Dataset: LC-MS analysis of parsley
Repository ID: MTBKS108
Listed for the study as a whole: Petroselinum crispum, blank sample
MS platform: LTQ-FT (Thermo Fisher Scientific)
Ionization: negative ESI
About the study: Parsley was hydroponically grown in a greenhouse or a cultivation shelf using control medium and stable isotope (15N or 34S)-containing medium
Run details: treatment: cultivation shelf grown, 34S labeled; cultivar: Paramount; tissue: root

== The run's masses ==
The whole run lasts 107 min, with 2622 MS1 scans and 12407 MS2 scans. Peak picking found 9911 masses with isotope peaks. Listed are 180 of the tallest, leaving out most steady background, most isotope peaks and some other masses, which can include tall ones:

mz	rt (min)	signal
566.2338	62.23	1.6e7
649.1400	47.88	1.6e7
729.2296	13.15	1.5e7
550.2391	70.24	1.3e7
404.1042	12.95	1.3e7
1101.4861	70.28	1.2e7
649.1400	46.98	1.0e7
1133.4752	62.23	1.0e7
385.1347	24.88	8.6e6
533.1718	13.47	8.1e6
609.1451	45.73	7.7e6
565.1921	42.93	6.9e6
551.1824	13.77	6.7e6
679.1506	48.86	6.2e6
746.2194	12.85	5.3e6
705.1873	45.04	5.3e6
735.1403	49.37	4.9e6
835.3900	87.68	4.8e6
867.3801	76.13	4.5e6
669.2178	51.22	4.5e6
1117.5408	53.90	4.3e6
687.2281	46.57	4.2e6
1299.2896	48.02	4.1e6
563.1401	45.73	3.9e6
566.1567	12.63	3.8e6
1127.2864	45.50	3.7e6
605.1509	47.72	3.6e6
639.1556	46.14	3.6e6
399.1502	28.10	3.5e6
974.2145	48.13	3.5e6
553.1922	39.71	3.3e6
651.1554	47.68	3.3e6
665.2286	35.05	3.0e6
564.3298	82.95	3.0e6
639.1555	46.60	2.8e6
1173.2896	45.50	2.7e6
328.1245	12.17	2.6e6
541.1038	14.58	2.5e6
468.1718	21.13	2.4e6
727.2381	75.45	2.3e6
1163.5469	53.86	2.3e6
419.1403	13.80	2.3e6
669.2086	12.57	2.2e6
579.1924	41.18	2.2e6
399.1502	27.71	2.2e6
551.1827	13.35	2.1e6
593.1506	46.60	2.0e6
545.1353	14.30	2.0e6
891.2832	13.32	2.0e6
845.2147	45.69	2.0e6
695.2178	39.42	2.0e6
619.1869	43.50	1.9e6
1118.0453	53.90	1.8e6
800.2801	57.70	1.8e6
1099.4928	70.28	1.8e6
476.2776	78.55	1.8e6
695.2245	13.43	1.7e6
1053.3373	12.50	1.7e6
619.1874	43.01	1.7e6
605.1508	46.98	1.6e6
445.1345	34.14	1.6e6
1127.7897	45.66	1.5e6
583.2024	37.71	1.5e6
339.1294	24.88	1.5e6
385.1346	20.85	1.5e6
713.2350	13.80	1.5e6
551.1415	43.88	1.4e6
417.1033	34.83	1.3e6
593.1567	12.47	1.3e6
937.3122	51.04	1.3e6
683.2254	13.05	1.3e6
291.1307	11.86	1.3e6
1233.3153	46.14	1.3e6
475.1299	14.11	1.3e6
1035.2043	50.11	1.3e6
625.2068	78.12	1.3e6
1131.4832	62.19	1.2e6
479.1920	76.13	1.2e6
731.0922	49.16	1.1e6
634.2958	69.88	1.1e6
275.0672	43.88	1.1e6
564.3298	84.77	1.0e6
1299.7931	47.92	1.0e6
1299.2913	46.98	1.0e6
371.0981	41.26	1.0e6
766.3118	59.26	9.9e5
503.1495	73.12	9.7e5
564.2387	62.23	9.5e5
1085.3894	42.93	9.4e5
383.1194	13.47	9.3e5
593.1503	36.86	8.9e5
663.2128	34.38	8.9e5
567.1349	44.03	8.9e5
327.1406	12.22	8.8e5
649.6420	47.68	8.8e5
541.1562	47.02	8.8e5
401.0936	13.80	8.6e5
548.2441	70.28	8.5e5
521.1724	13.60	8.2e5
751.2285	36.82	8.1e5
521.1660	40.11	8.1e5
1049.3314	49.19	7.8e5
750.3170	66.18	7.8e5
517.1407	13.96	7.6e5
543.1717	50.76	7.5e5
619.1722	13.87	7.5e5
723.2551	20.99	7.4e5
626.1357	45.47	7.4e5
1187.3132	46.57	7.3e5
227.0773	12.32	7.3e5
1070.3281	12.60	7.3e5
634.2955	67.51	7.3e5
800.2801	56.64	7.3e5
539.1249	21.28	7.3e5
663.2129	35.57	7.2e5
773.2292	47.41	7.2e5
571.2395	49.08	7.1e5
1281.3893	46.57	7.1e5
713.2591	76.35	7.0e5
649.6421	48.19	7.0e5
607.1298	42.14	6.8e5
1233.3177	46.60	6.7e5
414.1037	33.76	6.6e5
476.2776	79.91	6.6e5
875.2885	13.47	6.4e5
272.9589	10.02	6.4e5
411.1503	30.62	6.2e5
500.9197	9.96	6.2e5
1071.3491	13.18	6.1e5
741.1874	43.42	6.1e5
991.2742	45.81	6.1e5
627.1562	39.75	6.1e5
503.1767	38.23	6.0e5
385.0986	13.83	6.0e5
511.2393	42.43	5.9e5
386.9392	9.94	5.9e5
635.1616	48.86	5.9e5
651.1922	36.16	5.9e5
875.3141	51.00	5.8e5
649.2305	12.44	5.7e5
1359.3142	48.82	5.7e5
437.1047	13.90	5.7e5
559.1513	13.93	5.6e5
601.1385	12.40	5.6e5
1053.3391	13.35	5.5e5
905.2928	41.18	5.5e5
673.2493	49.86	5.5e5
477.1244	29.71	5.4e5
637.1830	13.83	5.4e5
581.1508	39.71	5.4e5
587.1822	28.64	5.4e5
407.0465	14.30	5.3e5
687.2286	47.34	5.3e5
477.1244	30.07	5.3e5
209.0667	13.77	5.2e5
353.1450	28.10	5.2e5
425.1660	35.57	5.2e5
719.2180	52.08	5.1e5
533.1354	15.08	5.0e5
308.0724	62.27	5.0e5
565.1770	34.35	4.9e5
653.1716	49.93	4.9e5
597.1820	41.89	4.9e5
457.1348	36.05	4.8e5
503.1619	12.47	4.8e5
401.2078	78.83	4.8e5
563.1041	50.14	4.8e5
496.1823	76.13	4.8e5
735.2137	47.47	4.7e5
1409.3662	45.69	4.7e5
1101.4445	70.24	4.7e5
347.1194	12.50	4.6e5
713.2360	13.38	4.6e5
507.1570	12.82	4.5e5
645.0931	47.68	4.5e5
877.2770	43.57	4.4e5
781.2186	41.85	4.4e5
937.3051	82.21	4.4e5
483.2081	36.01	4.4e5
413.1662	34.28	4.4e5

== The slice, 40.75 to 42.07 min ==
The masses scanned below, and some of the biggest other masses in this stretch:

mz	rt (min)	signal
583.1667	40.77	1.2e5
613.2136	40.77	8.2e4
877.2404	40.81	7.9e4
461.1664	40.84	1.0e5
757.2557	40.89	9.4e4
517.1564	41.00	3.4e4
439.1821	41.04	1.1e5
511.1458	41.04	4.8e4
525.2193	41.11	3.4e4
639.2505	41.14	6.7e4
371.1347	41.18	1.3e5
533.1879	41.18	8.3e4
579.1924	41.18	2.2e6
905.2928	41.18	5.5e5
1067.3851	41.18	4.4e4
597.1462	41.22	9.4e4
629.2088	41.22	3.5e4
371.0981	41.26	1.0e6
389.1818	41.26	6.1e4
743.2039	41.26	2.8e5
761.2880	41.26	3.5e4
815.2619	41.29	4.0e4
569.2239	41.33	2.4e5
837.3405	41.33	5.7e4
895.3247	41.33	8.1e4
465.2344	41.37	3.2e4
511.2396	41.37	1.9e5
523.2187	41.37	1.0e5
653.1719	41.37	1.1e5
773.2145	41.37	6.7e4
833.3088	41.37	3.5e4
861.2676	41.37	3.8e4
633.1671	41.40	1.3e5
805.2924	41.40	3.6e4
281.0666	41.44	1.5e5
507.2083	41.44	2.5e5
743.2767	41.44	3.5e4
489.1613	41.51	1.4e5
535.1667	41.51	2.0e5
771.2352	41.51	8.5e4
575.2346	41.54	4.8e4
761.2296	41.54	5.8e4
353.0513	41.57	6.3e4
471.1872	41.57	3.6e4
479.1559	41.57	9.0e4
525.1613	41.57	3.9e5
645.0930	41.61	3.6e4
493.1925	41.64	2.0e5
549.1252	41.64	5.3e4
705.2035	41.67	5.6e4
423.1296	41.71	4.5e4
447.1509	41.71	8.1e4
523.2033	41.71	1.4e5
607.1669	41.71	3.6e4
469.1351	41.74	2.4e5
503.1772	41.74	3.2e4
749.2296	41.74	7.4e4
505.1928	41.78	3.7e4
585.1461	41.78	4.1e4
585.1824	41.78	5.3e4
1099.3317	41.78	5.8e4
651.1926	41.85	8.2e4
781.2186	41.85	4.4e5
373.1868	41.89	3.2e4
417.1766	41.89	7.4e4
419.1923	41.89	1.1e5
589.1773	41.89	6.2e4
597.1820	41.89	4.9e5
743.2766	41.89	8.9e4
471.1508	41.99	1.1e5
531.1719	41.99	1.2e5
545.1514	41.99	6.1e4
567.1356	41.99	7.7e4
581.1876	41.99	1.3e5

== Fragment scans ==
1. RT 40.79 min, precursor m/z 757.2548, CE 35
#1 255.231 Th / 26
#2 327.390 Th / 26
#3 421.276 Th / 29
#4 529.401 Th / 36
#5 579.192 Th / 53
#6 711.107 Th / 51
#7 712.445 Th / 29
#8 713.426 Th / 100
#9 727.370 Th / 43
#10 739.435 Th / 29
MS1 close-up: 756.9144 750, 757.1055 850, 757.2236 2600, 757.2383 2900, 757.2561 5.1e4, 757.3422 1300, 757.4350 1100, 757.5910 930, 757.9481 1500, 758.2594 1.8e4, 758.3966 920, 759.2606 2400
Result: Best ion formula, uncertain: C34H45O19-. Much of the strong signal is not assigned to this ion.

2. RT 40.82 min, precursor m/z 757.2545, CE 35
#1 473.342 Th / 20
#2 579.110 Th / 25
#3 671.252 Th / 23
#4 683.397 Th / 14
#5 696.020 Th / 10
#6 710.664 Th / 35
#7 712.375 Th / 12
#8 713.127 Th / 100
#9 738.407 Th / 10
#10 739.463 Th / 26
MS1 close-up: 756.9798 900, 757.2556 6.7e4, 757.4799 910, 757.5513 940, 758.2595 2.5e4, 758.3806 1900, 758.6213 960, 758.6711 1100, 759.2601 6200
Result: Best ion formula, uncertain: C34H45O19-. Much of the strong signal is not assigned to this ion.

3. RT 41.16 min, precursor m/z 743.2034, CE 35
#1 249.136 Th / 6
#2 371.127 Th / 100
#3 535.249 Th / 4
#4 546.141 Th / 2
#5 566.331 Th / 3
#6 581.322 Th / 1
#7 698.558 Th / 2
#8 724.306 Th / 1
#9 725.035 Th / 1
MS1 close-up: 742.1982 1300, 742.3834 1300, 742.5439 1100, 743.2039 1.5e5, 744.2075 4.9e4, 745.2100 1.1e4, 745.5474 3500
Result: Best ion formula, uncertain: C32H39O20-. This scan alone may not settle the call.

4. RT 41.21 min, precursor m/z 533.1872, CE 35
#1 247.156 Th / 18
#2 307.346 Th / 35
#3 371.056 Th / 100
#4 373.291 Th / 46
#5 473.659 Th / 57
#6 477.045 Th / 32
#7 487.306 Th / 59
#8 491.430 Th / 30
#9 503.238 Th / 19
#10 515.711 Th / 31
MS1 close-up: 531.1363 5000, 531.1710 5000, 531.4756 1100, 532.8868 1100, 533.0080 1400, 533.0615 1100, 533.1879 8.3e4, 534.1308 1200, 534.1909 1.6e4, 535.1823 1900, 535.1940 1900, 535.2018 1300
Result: Best ion formula, uncertain: C23H33O14-. Another ion of the same compound would help confirm this. Much of the strong signal is not assigned to this ion.

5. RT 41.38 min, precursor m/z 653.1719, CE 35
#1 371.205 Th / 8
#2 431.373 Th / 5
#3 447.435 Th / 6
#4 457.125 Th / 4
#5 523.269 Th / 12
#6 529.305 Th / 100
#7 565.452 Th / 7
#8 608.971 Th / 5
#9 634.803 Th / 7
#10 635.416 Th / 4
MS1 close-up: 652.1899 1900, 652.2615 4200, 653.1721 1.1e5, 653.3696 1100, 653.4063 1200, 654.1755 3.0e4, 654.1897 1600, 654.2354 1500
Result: Best ion formula, uncertain: C29H33O17-. Much of the strong signal is not assigned to this ion.

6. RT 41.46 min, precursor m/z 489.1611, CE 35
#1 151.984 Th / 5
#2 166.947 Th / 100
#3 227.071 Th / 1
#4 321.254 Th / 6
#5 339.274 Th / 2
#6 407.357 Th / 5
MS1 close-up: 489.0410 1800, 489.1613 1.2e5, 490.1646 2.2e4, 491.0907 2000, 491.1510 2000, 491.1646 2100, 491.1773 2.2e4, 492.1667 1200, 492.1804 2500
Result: Best ion formula, uncertain: C21H29O13-. This scan alone may not settle the call. Much of the strong signal is not assigned to this ion.

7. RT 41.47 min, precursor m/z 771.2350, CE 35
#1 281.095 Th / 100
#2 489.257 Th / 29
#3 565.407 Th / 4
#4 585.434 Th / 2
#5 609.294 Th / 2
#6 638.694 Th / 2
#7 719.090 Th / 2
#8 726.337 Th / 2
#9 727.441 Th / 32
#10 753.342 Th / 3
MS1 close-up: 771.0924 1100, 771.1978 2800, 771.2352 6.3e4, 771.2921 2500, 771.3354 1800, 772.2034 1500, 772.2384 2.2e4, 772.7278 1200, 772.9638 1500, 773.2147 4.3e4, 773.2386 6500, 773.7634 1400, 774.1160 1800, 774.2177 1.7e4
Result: Best ion formula, uncertain: C34H43O20-. This scan alone may not settle the call.

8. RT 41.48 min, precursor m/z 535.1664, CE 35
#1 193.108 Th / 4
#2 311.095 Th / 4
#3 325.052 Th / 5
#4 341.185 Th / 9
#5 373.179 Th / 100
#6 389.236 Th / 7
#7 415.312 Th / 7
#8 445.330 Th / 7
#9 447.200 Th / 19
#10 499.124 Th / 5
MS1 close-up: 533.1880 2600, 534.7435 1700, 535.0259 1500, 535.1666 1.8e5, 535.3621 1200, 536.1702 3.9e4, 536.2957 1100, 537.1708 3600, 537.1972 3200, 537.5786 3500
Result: Best ion formula, uncertain: C22H31O15-. Another ion of the same compound would help confirm this. Much of the strong signal is not assigned to this ion.

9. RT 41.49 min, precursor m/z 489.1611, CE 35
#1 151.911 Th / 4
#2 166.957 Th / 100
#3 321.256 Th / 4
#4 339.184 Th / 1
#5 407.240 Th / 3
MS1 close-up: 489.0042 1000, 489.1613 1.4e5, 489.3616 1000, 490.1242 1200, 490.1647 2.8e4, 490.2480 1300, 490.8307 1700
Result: Best ion formula, uncertain: C21H29O13-. This scan alone may not settle the call. Much of the strong signal is not assigned to this ion.

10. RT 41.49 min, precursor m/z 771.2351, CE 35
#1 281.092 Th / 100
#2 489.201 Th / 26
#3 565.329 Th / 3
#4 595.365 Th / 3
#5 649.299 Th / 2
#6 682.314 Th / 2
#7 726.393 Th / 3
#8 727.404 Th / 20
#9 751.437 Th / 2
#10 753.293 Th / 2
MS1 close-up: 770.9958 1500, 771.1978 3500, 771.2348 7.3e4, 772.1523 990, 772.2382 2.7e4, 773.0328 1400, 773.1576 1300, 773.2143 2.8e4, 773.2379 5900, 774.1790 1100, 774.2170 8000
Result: Best ion formula, uncertain: C34H43O20-. This scan alone may not settle the call. Much of the strong signal is not assigned to this ion.

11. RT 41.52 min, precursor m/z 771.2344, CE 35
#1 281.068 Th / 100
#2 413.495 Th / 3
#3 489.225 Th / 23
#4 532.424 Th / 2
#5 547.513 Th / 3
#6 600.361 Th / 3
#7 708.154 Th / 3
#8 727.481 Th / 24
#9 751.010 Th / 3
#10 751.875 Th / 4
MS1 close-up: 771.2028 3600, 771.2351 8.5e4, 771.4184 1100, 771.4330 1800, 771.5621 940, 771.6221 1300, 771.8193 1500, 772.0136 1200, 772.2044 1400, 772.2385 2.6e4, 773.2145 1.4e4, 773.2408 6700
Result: Best ion formula, uncertain: C34H43O20-.

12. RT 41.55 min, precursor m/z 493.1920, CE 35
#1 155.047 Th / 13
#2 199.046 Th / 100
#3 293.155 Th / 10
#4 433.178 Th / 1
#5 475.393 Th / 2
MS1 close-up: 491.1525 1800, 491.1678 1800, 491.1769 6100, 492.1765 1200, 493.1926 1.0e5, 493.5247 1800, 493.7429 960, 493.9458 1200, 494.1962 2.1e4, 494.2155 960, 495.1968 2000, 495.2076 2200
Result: Ranked ion formulas (unconfirmed): C25H35O6P2- 0.30.

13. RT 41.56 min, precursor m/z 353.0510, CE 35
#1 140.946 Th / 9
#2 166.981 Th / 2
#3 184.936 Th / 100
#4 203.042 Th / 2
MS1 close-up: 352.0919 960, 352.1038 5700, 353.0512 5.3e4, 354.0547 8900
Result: Likely inorganic or metal-containing ion. Estimated probability 0.65.

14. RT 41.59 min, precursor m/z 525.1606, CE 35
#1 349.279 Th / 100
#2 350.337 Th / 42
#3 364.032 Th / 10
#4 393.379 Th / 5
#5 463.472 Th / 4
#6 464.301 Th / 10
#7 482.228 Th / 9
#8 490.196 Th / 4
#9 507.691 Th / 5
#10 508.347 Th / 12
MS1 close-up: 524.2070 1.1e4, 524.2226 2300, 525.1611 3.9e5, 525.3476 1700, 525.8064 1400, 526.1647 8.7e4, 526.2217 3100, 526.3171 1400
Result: Best ion formula, uncertain: C24H29O13-. Much of the strong signal is not assigned to this ion.

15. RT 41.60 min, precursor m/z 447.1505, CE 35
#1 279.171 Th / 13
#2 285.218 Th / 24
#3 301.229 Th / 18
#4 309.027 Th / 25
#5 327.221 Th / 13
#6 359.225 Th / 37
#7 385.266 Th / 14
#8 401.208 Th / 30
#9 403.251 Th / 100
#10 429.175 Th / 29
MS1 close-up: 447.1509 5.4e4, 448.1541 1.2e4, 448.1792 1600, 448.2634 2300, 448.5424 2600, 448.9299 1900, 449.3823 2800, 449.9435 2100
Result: Best ion formula, uncertain: C19H27O12-. Much of the strong signal is not assigned to this ion.

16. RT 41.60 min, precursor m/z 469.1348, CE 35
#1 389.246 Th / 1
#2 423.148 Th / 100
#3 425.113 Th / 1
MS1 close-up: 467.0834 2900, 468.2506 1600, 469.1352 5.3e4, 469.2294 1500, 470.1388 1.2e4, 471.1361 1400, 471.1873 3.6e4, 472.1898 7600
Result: Best ion formula, uncertain: C21H25O12-. This scan alone may not settle the call. Much of the strong signal is not assigned to this ion.

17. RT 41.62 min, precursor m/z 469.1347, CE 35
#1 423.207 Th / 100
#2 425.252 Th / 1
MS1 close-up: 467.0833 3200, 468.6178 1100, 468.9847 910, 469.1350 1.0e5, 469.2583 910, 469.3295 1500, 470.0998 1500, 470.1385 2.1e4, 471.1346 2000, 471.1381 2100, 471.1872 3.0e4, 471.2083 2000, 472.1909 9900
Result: Best ion formula, uncertain: C21H25O12-. This scan alone may not settle the call. Much of the strong signal is not assigned to this ion.

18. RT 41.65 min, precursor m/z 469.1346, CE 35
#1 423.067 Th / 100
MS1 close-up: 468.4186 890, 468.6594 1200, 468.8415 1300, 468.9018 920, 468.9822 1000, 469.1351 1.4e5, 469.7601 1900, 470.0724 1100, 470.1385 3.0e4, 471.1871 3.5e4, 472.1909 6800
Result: Best ion formula, uncertain: C21H25O12-. This scan alone may not settle the call. Much of the strong signal is not assigned to this ion.

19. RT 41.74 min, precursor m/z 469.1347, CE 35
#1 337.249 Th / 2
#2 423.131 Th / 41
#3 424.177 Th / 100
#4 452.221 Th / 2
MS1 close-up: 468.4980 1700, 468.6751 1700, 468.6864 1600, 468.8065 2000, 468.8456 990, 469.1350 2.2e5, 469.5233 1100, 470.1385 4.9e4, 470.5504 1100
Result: Best ion formula, uncertain: C21H25O12-. Much of the strong signal is not assigned to this ion.

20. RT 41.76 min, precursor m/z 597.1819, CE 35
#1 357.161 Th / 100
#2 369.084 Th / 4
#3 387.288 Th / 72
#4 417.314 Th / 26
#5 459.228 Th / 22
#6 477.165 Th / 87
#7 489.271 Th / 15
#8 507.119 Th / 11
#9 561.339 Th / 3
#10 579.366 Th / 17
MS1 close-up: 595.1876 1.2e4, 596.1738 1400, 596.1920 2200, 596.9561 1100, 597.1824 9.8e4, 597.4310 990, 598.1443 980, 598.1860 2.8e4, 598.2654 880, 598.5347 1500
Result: Ion formula C27H33O15-; adduct and structure open. This scan alone may not settle the call.

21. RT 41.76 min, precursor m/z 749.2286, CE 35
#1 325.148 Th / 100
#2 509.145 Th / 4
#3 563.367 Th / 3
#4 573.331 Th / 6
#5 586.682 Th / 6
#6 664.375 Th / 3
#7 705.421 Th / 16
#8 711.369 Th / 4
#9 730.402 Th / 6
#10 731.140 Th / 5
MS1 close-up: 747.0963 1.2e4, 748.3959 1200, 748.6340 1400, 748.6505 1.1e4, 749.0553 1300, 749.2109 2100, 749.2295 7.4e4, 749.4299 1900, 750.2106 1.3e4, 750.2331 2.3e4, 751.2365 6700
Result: Best ion formula, uncertain: C35H41O18-.

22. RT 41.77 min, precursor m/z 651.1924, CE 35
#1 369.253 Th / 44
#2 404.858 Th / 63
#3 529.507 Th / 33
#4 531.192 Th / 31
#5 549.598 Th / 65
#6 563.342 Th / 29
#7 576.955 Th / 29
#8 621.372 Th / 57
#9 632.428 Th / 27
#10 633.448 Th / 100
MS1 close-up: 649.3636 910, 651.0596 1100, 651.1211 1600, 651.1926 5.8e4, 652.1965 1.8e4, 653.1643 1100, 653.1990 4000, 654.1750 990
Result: Best ion formula, uncertain: C30H35O16-. Much of the strong signal is not assigned to this ion.

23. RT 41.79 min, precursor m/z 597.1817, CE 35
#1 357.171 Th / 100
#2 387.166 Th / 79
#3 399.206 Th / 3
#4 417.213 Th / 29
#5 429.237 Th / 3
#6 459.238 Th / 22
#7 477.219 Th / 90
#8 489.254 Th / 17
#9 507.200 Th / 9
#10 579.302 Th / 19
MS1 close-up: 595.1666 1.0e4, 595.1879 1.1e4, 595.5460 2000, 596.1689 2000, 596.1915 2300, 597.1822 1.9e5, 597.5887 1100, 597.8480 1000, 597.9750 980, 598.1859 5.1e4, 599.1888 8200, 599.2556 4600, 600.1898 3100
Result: Tentatively Phloretin + C-Hex, C-Hex, O=C(CCc1ccc(O)cc1)c1c(O)c(C2OC(CO)C(O)C(O)C2O)c(O)c(C2OC(CO)C(O)C(O)C2O)c1O or a related isomer (C27H34O15, [M-H]-). This scan alone may not settle the call. Estimated probability 0.53.
Fragment ions:
- 357.171 C21H25O5-
- 387.166 C18H27O9-
Ranked candidates for C27H34O15 [M-H]-:
- Phloretin + C-Hex, C-Hex, O=C(CCc1ccc(O)cc1)c1c(O)c(C2OC(CO)C(O)C(O)C2O)c(O)c(C2OC(CO)C(O)C(O)C2O)c1O (39%)
- none of these (61%)

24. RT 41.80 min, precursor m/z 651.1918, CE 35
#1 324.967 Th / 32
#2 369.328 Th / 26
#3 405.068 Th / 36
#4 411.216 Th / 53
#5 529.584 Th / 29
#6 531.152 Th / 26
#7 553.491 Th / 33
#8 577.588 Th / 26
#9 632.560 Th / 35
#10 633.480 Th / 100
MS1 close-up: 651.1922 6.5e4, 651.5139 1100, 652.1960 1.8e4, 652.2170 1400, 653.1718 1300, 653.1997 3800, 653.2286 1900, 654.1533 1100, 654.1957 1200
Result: Best ion formula, uncertain: C30H35O16-. Much of the strong signal is not assigned to this ion.

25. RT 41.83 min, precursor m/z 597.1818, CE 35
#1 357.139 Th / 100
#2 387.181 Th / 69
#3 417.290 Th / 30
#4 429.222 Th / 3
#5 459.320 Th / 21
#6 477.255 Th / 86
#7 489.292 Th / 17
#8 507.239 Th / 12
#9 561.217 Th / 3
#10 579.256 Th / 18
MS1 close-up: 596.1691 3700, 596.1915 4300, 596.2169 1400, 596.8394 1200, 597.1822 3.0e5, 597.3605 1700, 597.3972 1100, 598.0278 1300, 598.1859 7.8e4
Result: Ion formula C27H33O15-; adduct and structure open. This scan alone may not settle the call. Much of the strong signal is not assigned to this ion.

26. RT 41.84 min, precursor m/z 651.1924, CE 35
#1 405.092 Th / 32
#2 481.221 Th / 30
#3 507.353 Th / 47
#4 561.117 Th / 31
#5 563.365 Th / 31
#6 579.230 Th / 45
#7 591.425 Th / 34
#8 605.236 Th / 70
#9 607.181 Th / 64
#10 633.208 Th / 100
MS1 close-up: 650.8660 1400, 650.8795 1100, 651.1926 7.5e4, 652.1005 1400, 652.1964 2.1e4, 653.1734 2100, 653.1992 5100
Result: Best ion formula, uncertain: C30H35O16-. This scan alone may not settle the call. Much of the strong signal is not assigned to this ion.

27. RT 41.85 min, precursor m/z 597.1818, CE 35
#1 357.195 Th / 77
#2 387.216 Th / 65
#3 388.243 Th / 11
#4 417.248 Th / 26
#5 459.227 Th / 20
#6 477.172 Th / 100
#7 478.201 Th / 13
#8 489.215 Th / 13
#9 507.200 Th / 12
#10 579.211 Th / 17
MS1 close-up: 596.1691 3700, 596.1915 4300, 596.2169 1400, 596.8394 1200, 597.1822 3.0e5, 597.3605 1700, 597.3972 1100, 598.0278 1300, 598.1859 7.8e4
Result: Ion formula C27H33O15-; adduct and structure open. This scan alone may not settle the call.

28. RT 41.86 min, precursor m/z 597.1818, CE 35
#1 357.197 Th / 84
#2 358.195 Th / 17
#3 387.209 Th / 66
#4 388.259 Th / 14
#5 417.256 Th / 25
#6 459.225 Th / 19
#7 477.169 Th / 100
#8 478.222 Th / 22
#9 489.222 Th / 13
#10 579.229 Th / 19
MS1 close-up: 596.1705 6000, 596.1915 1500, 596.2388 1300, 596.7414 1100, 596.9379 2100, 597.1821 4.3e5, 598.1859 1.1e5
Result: Ion formula C27H33O15-; adduct and structure open. This scan alone may not settle the call. Much of the strong signal is not assigned to this ion.

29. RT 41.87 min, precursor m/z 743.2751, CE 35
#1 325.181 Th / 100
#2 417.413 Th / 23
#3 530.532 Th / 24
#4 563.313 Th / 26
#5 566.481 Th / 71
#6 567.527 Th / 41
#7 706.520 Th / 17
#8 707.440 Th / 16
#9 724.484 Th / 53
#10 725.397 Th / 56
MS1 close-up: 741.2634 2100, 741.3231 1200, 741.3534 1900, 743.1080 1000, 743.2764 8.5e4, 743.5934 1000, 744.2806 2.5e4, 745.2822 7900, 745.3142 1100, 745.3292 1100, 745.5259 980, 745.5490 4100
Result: Best ion formula, uncertain: C34H47O18-. Much of the strong signal is not assigned to this ion.

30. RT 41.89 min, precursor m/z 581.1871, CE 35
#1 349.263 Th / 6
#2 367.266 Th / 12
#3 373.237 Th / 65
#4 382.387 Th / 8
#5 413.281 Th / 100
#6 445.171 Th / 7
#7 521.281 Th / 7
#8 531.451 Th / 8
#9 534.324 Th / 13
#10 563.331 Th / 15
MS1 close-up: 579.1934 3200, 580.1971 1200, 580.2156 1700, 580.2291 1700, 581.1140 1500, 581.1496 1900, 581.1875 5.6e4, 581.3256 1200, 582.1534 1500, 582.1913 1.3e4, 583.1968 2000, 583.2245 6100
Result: Best ion formula, uncertain: C27H33O14-. Much of the strong signal is not assigned to this ion.

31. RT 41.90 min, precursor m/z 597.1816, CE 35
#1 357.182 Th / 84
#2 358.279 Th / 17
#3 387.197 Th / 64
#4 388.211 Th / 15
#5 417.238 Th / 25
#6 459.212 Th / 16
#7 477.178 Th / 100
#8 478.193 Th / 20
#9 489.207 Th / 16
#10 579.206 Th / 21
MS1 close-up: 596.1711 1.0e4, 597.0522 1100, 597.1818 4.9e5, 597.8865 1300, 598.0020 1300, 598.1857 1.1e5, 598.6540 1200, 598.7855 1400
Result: Ion formula C27H33O15-; adduct and structure open. This scan alone may not settle the call. Much of the strong signal is not assigned to this ion.

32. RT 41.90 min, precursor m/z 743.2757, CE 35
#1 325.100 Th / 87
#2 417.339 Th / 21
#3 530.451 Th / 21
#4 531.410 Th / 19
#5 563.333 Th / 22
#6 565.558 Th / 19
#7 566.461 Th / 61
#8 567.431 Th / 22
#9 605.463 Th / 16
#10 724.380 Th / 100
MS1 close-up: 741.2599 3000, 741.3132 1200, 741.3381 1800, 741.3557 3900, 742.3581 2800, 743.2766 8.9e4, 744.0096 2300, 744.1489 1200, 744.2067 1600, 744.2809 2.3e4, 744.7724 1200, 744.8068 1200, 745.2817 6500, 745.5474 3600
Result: Best ion formula, uncertain: C34H47O18-. Much of the strong signal is not assigned to this ion.

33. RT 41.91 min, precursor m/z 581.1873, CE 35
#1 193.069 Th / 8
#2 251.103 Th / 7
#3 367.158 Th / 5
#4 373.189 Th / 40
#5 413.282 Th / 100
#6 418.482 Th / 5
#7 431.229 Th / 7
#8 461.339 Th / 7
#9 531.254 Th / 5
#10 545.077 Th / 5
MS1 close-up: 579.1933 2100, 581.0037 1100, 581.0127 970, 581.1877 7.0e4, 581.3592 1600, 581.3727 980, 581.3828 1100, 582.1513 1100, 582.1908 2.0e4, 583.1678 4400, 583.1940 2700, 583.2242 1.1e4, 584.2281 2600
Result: Best ion formula, uncertain: C27H33O14-. This scan alone may not settle the call. Much of the strong signal is not assigned to this ion.

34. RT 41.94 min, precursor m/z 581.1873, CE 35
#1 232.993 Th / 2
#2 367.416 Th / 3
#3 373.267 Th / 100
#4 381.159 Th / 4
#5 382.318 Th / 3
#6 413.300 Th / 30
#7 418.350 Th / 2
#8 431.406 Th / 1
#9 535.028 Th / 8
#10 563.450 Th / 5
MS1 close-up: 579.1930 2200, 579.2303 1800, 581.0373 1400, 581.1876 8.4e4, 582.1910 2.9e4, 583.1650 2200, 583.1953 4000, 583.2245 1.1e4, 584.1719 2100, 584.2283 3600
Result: Best ion formula, uncertain: C27H33O14-. This scan alone may not settle the call. Much of the strong signal is not assigned to this ion.

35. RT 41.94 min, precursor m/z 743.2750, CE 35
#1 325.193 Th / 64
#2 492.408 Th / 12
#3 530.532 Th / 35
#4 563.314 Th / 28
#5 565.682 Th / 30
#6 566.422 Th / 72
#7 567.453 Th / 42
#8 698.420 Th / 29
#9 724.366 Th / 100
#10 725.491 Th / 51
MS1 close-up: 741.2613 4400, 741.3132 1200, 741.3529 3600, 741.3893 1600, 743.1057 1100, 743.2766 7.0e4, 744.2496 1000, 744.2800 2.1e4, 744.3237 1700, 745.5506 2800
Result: Best ion formula, uncertain: C34H47O18-. This scan alone may not settle the call. Much of the strong signal is not assigned to this ion.

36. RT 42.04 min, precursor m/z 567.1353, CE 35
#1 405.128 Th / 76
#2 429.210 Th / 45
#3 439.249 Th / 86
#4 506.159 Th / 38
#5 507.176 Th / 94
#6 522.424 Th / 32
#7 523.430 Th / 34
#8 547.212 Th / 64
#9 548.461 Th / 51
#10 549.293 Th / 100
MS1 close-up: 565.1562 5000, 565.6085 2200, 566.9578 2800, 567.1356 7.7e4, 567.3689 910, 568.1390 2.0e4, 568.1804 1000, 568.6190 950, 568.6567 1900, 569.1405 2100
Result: Best ion formula, uncertain: C25H27O15-. Much of the strong signal is not assigned to this ion.

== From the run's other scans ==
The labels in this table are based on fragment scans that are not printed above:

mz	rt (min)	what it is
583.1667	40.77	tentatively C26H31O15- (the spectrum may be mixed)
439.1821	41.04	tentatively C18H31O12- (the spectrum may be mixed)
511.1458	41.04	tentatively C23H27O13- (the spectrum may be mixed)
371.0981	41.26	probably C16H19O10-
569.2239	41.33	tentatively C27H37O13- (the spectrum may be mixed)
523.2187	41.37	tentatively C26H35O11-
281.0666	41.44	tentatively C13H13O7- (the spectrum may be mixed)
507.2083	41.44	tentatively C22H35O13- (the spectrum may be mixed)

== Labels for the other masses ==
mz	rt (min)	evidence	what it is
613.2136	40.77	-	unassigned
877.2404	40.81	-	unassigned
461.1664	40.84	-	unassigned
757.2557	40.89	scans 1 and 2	tentatively C34H45O19- (the spectrum may be mixed)
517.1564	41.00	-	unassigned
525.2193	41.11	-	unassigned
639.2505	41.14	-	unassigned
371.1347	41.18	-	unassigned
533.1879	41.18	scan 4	tentatively C23H33O14- (the spectrum may be mixed), which with 579.1924 and 1067.3851 fits [M-H]- of C23H34O14
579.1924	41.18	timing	probably [M+HCOO]- of the molecule that gives 533.1879 (tentatively C23H34O14)
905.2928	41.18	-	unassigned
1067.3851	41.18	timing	probably [2M-H]- of the molecule that gives 533.1879 (tentatively C23H34O14)
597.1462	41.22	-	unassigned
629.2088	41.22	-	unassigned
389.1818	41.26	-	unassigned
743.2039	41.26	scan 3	tentatively C32H39O20-
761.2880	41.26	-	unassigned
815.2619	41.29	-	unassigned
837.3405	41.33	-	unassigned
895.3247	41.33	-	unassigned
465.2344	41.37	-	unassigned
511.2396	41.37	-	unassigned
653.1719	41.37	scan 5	tentatively C29H33O17- (the spectrum may be mixed)
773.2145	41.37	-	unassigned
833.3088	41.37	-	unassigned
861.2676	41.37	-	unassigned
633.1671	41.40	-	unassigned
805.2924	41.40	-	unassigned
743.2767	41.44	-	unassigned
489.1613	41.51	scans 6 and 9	tentatively C21H29O13- (the spectrum may be mixed)
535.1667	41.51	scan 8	tentatively C22H31O15- (the spectrum may be mixed)
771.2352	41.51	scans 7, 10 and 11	tentatively C34H43O20-
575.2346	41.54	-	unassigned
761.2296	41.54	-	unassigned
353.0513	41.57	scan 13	probably an inorganic or metal-containing ion
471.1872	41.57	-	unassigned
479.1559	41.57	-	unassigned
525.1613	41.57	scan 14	tentatively C24H29O13- (the spectrum may be mixed)
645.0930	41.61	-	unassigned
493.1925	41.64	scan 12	unassigned
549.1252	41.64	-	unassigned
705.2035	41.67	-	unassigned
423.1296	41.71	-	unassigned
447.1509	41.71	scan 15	tentatively C19H27O12- (the spectrum may be mixed)
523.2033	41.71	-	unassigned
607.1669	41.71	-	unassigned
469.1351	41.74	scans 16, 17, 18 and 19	tentatively C21H25O12- (the spectrum may be mixed)
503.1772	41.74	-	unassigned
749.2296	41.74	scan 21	tentatively C35H41O18-
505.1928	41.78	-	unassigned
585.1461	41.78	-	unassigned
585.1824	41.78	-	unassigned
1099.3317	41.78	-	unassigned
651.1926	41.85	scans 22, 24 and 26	tentatively C30H35O16- (the spectrum may be mixed)
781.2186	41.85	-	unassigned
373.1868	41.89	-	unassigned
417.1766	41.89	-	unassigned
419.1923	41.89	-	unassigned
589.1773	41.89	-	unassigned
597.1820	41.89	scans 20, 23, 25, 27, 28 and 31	tentatively Phloretin + C-Hex, C-Hex or an isomer, C27H34O15 [M-H]-
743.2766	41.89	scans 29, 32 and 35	tentatively C34H47O18- (the spectrum may be mixed)
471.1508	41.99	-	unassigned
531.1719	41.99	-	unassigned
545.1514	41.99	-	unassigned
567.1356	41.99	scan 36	tentatively C25H27O15- (the spectrum may be mixed)
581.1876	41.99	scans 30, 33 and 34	tentatively C27H33O14- (the spectrum may be mixed)

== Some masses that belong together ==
- At 41.18 min, 3 masses probably come from one molecule, C23H34O14: 533.1879 [M-H]-, 579.1924 [M+HCOO]- and 1067.3851 [2M-H]-.